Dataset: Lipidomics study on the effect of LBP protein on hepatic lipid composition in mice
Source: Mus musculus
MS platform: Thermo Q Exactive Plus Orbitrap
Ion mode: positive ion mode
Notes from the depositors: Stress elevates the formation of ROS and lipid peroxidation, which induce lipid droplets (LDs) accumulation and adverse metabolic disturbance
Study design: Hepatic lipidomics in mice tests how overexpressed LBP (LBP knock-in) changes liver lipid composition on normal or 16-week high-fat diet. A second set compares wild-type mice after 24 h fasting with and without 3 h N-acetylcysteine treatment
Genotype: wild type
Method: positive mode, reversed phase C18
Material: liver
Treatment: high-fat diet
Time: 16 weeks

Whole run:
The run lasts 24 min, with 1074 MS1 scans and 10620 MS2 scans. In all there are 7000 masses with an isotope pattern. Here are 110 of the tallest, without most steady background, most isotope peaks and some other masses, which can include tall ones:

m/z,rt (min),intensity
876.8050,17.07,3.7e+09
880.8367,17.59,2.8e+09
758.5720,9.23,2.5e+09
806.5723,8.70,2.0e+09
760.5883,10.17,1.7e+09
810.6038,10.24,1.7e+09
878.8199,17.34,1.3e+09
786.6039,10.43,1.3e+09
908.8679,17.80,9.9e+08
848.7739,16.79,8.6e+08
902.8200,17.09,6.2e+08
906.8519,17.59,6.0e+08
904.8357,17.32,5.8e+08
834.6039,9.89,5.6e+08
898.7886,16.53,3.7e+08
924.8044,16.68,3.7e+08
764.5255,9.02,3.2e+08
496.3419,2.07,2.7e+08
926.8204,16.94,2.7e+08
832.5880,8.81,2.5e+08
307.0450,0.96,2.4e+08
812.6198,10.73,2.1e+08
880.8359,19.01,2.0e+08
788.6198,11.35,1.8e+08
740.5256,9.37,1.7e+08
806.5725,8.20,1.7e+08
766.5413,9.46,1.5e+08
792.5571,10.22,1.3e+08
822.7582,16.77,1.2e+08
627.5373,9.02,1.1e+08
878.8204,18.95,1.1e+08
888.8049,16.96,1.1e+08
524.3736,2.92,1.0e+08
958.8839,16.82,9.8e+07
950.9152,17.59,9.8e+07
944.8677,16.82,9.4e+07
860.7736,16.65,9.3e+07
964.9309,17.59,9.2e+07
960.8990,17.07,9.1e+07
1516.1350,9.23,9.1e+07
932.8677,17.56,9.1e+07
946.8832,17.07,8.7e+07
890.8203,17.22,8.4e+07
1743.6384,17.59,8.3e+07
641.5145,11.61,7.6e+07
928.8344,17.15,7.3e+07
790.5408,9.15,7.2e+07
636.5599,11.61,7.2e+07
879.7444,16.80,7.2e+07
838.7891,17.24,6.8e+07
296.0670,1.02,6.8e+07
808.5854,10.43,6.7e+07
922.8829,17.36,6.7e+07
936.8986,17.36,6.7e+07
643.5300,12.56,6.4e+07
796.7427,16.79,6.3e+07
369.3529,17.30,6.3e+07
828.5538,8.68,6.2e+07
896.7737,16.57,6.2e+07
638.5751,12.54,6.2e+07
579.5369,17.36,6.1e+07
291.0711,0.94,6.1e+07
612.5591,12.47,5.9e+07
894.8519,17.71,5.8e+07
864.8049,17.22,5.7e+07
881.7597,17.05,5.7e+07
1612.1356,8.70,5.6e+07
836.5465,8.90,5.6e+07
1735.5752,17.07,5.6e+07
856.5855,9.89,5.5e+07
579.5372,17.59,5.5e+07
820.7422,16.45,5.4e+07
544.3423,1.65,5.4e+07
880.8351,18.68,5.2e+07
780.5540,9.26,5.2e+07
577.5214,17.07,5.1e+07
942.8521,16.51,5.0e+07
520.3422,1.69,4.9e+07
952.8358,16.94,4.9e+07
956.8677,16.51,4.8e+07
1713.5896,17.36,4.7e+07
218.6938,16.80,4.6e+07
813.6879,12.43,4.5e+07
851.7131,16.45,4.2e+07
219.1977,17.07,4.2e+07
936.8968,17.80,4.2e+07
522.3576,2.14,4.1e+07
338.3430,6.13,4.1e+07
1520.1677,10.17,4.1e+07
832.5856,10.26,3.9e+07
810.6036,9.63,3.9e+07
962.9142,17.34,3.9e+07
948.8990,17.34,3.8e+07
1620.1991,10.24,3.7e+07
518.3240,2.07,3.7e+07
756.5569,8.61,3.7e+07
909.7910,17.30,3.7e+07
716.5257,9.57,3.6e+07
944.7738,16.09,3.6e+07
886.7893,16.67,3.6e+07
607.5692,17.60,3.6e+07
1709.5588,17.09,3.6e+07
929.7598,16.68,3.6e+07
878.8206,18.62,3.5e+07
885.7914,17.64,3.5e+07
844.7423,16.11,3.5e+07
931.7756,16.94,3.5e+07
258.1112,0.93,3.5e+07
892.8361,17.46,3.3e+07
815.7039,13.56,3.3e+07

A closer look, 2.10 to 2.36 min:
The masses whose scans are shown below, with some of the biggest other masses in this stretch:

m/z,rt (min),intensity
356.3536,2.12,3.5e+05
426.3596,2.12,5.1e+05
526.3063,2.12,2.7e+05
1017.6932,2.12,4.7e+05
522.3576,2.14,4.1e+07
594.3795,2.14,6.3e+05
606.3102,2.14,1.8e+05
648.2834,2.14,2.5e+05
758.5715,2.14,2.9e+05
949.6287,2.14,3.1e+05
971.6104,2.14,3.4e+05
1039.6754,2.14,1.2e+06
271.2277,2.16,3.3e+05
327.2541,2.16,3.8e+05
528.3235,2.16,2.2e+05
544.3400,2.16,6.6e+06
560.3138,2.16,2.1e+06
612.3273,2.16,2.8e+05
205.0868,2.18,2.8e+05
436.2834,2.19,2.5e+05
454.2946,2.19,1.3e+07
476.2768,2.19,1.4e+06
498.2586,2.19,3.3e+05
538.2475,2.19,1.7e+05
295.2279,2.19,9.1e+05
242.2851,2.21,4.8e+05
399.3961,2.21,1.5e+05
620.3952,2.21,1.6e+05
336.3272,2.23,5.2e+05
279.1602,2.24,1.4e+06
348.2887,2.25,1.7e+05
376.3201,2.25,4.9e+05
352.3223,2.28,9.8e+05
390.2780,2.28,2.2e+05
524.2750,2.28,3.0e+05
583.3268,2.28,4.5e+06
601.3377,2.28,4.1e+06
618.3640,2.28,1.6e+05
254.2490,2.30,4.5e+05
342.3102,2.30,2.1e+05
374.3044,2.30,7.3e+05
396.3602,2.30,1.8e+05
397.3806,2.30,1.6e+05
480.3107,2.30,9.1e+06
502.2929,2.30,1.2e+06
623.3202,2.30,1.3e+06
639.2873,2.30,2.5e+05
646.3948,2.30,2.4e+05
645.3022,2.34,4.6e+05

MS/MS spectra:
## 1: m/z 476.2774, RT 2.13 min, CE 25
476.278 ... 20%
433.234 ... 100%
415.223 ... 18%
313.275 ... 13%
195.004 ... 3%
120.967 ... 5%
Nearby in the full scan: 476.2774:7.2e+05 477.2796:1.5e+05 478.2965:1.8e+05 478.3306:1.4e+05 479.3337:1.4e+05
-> A weak lead: LPE 16:0, C21H44NO7P, [M+Na]+.

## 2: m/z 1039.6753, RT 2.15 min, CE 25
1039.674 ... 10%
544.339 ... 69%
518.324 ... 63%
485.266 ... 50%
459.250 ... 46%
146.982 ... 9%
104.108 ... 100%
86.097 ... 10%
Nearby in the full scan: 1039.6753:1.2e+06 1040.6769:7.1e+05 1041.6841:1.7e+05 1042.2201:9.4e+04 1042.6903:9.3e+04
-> Probably LPC 18:2, C26H50NO7P, as [2M+H]+. Another ion of the same compound would help confirm this.
Peaks: 1039.674 C52H101N2O14P2+ (precursor) | 104.108 C5H14NO+ | 86.097 C5H12N+

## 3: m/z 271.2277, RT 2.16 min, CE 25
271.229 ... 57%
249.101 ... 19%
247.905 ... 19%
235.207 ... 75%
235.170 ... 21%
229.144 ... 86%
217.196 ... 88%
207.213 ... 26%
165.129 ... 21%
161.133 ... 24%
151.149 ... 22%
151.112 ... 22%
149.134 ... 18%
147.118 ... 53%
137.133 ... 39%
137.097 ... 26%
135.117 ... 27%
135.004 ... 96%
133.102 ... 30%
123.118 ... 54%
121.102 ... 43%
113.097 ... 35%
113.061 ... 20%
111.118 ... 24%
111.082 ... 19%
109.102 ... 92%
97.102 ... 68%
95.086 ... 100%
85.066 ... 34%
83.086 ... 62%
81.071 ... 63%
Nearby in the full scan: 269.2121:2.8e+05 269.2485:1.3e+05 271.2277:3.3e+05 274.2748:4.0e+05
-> Likely formula C16H30O3 ([M+H]+, ion C16H31O3+).
Peaks: 271.229 C16H31O3+ (precursor) | 235.207 C16H27O+ | 217.196 C16H25+ | 207.213 C15H27+ | 151.149 C11H19+ | 149.134 C11H17+ | 147.118 C11H15+ | 137.133 C10H17+ | 137.097 C9H13O+ | 135.117 C10H15+ | 133.102 C10H13+ | 123.118 C9H15+ | 121.102 C9H13+ | 113.097 C7H13O+ | 113.061 C6H9O2+ | 111.118 C8H15+ | 111.082 C7H11O+ | 109.102 C8H13+ | 97.102 C7H13+ | 95.086 C7H11+ | 85.066 C5H9O+ | 83.086 C6H11+ | 81.071 C6H9+

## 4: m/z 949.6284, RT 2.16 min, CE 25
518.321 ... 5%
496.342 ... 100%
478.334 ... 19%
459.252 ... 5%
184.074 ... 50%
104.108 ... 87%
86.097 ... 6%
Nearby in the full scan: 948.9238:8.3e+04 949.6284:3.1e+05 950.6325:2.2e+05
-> Fragments with one fitting formula: 104.108 C5H14NO+, 86.097 C5H12N+. Possible markers: 104.108 (choline).

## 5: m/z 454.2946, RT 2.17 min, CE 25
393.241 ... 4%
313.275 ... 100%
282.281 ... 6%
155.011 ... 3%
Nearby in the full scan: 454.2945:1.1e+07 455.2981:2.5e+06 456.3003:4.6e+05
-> Comes out with scan 1, and together they fit one molecule, C21H44NO7P, as [M+Na]+ there and [M+H]+ here. lysophosphatidylethanolamine; LPE 16:0; C21H44NO7P; [M+H]+.
Peaks: 282.281 C18H36NO+

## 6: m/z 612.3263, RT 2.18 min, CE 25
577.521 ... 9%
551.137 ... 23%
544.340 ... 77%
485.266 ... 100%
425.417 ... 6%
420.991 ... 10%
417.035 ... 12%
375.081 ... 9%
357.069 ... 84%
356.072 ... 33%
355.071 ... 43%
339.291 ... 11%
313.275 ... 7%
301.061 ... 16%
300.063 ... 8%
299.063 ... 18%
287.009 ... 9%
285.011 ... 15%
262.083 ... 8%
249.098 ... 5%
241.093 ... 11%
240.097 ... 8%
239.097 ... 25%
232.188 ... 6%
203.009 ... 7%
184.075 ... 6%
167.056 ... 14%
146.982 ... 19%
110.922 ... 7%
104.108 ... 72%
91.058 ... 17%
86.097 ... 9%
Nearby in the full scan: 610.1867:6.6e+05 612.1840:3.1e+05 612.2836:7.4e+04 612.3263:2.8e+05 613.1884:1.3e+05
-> Fragments with one fitting formula: 104.108 C5H14NO+, 86.097 C5H12N+. Possible markers: 104.108 (choline). The spectrum may be mixed.

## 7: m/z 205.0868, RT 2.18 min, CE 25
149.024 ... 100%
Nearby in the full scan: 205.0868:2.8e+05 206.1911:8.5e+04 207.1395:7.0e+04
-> [M+H-H2O]+ of C12H14O4; probably Monobutyl phthalate, CCCCOC(=O)c1ccccc1C(=O)O or a near isomer.
Chance of each structure for C12H14O4 [M+H-H2O]+: Monobutyl phthalate, CCCCOC(=O)c1ccccc1C(=O)O 40% | none of these 60%
Peaks: 149.024 C8H5O3+

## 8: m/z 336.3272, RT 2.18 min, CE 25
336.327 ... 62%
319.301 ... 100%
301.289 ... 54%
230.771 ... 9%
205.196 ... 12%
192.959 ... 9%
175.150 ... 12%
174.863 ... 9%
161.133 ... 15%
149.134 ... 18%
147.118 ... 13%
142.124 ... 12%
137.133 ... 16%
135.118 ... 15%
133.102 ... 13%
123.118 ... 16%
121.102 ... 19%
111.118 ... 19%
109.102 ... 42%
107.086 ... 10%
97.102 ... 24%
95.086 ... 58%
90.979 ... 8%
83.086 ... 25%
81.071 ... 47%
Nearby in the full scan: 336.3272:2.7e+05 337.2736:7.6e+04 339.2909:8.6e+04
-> Composition C22H42NO+; not identified further.
Peaks: 336.327 C22H42NO+ (precursor) | 205.196 C15H25+ | 175.150 C13H19+ | 149.134 C11H17+ | 147.118 C11H15+ | 142.124 C8H16NO+ | 137.133 C10H17+ | 135.118 C10H15+ | 133.102 C10H13+ | 123.118 C9H15+ | 121.102 C9H13+ | 111.118 C8H15+ | 109.102 C8H13+ | 107.086 C8H11+ | 97.102 C7H13+ | 95.086 C7H11+ | 83.086 C6H11+ | 81.071 C6H9+

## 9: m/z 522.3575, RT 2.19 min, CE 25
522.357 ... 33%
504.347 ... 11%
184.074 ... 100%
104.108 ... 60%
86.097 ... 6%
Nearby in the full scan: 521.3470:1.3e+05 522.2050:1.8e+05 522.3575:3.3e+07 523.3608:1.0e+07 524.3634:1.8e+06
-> Fragments are those of a lysophosphatidylcholine. Mass fits LPC 18:1, C26H52NO7P, as [M+H]+. The chain is known only by its carbons and double bonds.
Peaks: 522.357 C26H53NO7P+ (precursor) | 184.074 C5H15NO4P+ | 104.108 C5H14NO+ | 86.097 C5H12N+

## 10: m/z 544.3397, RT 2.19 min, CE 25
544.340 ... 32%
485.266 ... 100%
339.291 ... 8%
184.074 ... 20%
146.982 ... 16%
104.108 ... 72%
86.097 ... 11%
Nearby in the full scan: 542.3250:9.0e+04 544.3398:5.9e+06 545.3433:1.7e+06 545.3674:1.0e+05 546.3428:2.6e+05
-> Appears at about the same time as scan 9, and together they fit one molecule, C26H52NO7P, as [M+H]+ there and [M+Na]+ here. So this ion is probably C26H52NNaO7P+.
Peaks: 544.340 C26H52NNaO7P+ (precursor) | 339.291 C19H40NaO3+ | 146.982 C2H5NaO4P+ | 104.108 C5H14NO+ | 86.097 C5H12N+

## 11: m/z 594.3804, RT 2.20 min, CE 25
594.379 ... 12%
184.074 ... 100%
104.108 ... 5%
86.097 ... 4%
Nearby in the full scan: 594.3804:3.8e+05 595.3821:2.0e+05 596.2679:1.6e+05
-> A weak lead: PC 21:1;O, C29H56NO9P, [M+H]+.
Peaks: 594.379 C29H57NO9P+ (precursor) | 184.074 C5H15NO4P+ | 104.108 C5H14NO+ | 86.097 C5H12N+

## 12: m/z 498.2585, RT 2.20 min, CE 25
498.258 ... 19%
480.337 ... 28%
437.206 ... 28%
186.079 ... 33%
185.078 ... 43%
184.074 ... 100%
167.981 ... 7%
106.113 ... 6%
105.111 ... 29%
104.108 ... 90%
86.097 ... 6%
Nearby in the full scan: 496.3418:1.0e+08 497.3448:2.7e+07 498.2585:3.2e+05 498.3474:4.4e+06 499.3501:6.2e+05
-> Appears at about the same time as scan 5, and together they fit one molecule, C21H44NO7P, as [M+H]+ there and [M+2Na-H]+ here. Going by this scan only: Fragments with one fitting formula: 104.108 C5H14NO+, 86.097 C5H12N+. Possible markers: 104.108 (choline). The spectrum may be mixed.

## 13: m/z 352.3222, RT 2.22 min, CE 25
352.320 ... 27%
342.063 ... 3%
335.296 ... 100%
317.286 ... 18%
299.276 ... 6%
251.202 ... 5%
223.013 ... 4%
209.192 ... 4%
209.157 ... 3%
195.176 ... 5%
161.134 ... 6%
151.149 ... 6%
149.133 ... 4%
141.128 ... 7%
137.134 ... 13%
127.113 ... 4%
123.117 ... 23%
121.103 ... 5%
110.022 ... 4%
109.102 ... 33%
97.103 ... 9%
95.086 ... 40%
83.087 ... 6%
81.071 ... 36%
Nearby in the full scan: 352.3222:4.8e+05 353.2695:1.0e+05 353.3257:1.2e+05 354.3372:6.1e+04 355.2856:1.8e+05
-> Composition C22H42NO2+; not identified further.
Peaks: 352.320 C22H42NO2+ (precursor) | 317.286 C22H37O+ | 299.276 C22H35+ | 195.176 C13H23O+ | 161.134 C12H17+ | 151.149 C11H19+ | 149.133 C11H17+ | 141.128 C9H17O+ | 137.134 C10H17+ | 123.117 C9H15+ | 121.103 C9H13+ | 109.102 C8H13+ | 97.103 C7H13+ | 95.086 C7H11+ | 83.087 C6H11+ | 81.071 C6H9+

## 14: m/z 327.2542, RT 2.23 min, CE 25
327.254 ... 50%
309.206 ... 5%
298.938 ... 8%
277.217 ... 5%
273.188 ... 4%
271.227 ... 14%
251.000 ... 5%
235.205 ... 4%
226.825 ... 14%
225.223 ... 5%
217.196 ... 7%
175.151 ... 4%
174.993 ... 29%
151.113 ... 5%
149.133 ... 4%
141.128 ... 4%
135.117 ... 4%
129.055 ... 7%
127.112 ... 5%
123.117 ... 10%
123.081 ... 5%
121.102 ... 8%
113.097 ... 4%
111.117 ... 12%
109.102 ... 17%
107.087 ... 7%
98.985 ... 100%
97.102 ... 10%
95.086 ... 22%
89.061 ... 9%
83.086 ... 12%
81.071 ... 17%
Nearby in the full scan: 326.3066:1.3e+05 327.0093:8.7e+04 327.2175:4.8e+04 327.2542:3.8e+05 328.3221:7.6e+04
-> Composition C19H35O4+; not identified further. A better scan would help confirm this.

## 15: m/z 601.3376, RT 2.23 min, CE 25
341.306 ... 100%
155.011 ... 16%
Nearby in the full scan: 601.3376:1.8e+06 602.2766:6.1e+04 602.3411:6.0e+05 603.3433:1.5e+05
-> Composition C27H54O12P+; not identified further.

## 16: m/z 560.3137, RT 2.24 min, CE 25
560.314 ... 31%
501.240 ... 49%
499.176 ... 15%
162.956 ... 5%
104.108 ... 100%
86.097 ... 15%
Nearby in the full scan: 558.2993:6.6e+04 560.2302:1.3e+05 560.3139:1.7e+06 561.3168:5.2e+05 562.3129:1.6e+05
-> Elutes with scan 9, and together they fit one molecule, C26H52NO7P, as [M+H]+ there and [M+K]+ here. Probably LPC 18:1, C26H52NO7P, as [M+K]+.
Peaks: 560.314 C26H52KNO7P+ (precursor) | 162.956 C2H5KO4P+ | 104.108 C5H14NO+ | 86.097 C5H12N+

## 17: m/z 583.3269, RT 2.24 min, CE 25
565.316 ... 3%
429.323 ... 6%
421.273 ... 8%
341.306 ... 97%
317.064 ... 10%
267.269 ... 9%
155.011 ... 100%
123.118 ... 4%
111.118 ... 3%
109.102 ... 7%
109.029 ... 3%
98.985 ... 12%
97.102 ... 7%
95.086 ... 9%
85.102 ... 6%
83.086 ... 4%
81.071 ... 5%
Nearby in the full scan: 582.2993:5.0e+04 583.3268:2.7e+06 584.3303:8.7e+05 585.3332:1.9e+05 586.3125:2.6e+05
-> Probably LPI 18:0, C27H53O12P, as [M+H-H2O]+.
Peaks: 155.011 C3H8O5P+ | 123.118 C9H15+ | 109.102 C8H13+ | 98.985 H4O4P+ | 97.102 C7H13+ | 95.086 C7H11+ | 85.102 C6H13+ | 83.086 C6H11+ | 81.071 C6H9+

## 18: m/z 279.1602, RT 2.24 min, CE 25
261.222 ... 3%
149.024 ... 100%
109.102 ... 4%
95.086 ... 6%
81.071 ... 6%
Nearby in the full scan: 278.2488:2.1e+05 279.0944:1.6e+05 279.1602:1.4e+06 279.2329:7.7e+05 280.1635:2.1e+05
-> Likely formula C16H22O4 ([M+H]+, ion C16H23O4+).
Peaks: 149.024 C8H5O3+ | 109.102 C8H13+ | 95.086 C7H11+ | 81.071 C6H9+

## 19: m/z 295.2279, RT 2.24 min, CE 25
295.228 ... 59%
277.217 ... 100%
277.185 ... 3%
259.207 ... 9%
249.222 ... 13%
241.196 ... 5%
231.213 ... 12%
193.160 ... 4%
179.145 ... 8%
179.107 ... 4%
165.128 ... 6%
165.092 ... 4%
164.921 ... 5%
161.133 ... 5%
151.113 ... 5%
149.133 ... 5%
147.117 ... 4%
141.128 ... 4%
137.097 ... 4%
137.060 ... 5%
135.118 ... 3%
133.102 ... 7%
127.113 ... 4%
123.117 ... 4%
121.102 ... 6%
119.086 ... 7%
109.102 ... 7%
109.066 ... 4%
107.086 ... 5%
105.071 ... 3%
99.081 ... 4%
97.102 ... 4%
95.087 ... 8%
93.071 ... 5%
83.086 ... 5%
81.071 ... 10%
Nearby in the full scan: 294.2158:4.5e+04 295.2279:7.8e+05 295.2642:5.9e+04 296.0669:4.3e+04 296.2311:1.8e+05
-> Likely formula C18H30O3 ([M+H]+, ion C18H31O3+).

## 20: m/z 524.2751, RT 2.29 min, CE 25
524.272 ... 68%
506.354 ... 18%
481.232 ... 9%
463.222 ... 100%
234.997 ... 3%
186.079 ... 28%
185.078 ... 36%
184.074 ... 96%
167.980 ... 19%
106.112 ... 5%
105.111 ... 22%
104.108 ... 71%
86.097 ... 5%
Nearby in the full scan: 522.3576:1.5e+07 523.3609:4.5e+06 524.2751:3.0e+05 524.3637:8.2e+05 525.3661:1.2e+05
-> Fragments with one fitting formula: 104.108 C5H14NO+, 86.097 C5H12N+. Possible markers: 104.108 (choline). The spectrum may be mixed.

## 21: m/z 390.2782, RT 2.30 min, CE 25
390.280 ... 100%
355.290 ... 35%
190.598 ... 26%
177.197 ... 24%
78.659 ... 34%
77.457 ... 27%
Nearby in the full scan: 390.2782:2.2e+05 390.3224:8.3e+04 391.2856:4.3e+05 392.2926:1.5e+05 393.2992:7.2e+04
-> Appears at about the same time as scan 13, and the two masses fit one molecule, C22H41NO2, as [M+H]+ there and [M+K]+ here. That would make the ion C22H41KNO2+.

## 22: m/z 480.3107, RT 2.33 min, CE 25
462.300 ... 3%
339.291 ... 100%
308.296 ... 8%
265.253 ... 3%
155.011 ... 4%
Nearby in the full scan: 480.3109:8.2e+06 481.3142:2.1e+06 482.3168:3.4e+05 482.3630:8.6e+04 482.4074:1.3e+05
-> [M+H]+ of LPE 18:1, C23H46NO7P (rule-based lipid annotation). Double-bond position and branching are not determined.

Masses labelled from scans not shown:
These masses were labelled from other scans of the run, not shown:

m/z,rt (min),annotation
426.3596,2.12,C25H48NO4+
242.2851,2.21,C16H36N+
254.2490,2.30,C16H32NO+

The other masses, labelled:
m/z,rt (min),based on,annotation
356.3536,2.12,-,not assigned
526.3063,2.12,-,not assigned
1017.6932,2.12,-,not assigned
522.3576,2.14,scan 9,"LPC 18:1, C26H52NO7P [M+H]+"
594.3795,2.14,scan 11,"tentatively PC 21:1;O, C29H56NO9P [M+H]+"
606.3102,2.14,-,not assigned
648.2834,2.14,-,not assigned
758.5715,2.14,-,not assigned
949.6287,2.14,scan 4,not assigned
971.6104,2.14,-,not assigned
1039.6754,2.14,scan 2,"likely LPC 18:2, C26H50NO7P [2M+H]+"
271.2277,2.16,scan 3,probably C16H30O3 [M+H]+
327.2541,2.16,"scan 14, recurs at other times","probably C19H35O4+ (perhaps background, or a peak's tail)"
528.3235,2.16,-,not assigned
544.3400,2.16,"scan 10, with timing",probably [M+Na]+ of the molecule that gives 522.3576 (LPC 18:1)
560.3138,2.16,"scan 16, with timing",probably [M+K]+ of the molecule that gives 522.3576 (LPC 18:1)
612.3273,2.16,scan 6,not assigned
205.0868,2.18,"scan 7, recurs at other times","likely Monobutyl phthalate or an isomer, C12H14O4 [M+H-H2O]+, usually a lab contaminant (perhaps background, or a peak's tail)"
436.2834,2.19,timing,probably [M+H-H2O]+ of the molecule that gives 454.2946 (LPE 16:0)
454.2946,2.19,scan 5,"LPE 16:0, C21H44NO7P [M+H]+"
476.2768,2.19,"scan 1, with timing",probably [M+Na]+ of the molecule that gives 454.2946 (LPE 16:0)
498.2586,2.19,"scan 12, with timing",probably [M+2Na-H]+ of the molecule that gives 454.2946 (LPE 16:0)
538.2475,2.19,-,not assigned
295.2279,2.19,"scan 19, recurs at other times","probably C18H30O3 [M+H]+ (perhaps background, or a peak's tail)"
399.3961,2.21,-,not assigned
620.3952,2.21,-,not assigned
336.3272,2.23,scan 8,C22H42NO+
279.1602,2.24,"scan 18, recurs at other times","probably C16H22O4 [M+H]+ (perhaps background, or a peak's tail)"
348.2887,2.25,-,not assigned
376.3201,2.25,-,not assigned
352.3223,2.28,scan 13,"C22H42NO2+, which with 374.3044 and 390.2780 fits [M+H]+ of C22H41NO2"
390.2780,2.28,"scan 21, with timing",probably [M+K]+ of the molecule that gives 352.3223 (C22H41NO2)
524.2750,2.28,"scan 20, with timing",probably [M+2Na-H]+ of the molecule that gives 480.3107 (LPE 18:1)
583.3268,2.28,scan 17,"likely LPI 18:0, C27H53O12P [M+H-H2O]+"
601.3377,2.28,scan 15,"probably C27H54O12P+, which with 623.3202 fits [M+H]+ of C27H53O12P"
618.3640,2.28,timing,probably [M+NH4]+ of the molecule that gives 583.3268 (likely LPI 18:0)
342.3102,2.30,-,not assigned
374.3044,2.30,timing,probably [M+Na]+ of the molecule that gives 352.3223 (C22H41NO2)
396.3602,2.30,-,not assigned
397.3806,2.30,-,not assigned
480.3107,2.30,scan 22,"LPE 18:1, C23H46NO7P [M+H]+"
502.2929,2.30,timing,probably [M+Na]+ of the molecule that gives 480.3107 (LPE 18:1)
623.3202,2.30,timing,probably [M+Na]+ of the molecule that gives 601.3377 (C27H53O12P)
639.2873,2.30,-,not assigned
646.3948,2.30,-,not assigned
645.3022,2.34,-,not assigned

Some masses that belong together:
- At 2.14 min, 3 masses probably come from one molecule, LPC 18:1 (C26H52NO7P): 522.3576 [M+H]+, 544.3400 [M+Na]+ and 560.3138 [M+K]+.
- At 2.19 min, 4 masses probably come from one molecule, LPE 16:0 (C21H44NO7P): 454.2946 [M+H]+, 476.2768 [M+Na]+, 436.2834 [M+H-H2O]+ and 498.2586 [M+2Na-H]+.
- At 2.28 min, 2 masses probably come from one molecule, likely LPI 18:0 (C27H53O12P): 583.3268 [M+H-H2O]+ and 618.3640 [M+NH4]+.
- At 2.28 min, 2 masses probably come from one molecule, C27H53O12P: 601.3377 [M+H]+ and 623.3202 [M+Na]+.
- At 2.28 min, 3 masses probably come from one molecule, C22H41NO2: 352.3223 [M+H]+, 374.3044 [M+Na]+ and 390.2780 [M+K]+.
- At 2.30 min, 3 masses probably come from one molecule, LPE 18:1 (C23H46NO7P): 480.3107 [M+H]+, 502.2929 [M+Na]+ and 524.2750 [M+2Na-H]+.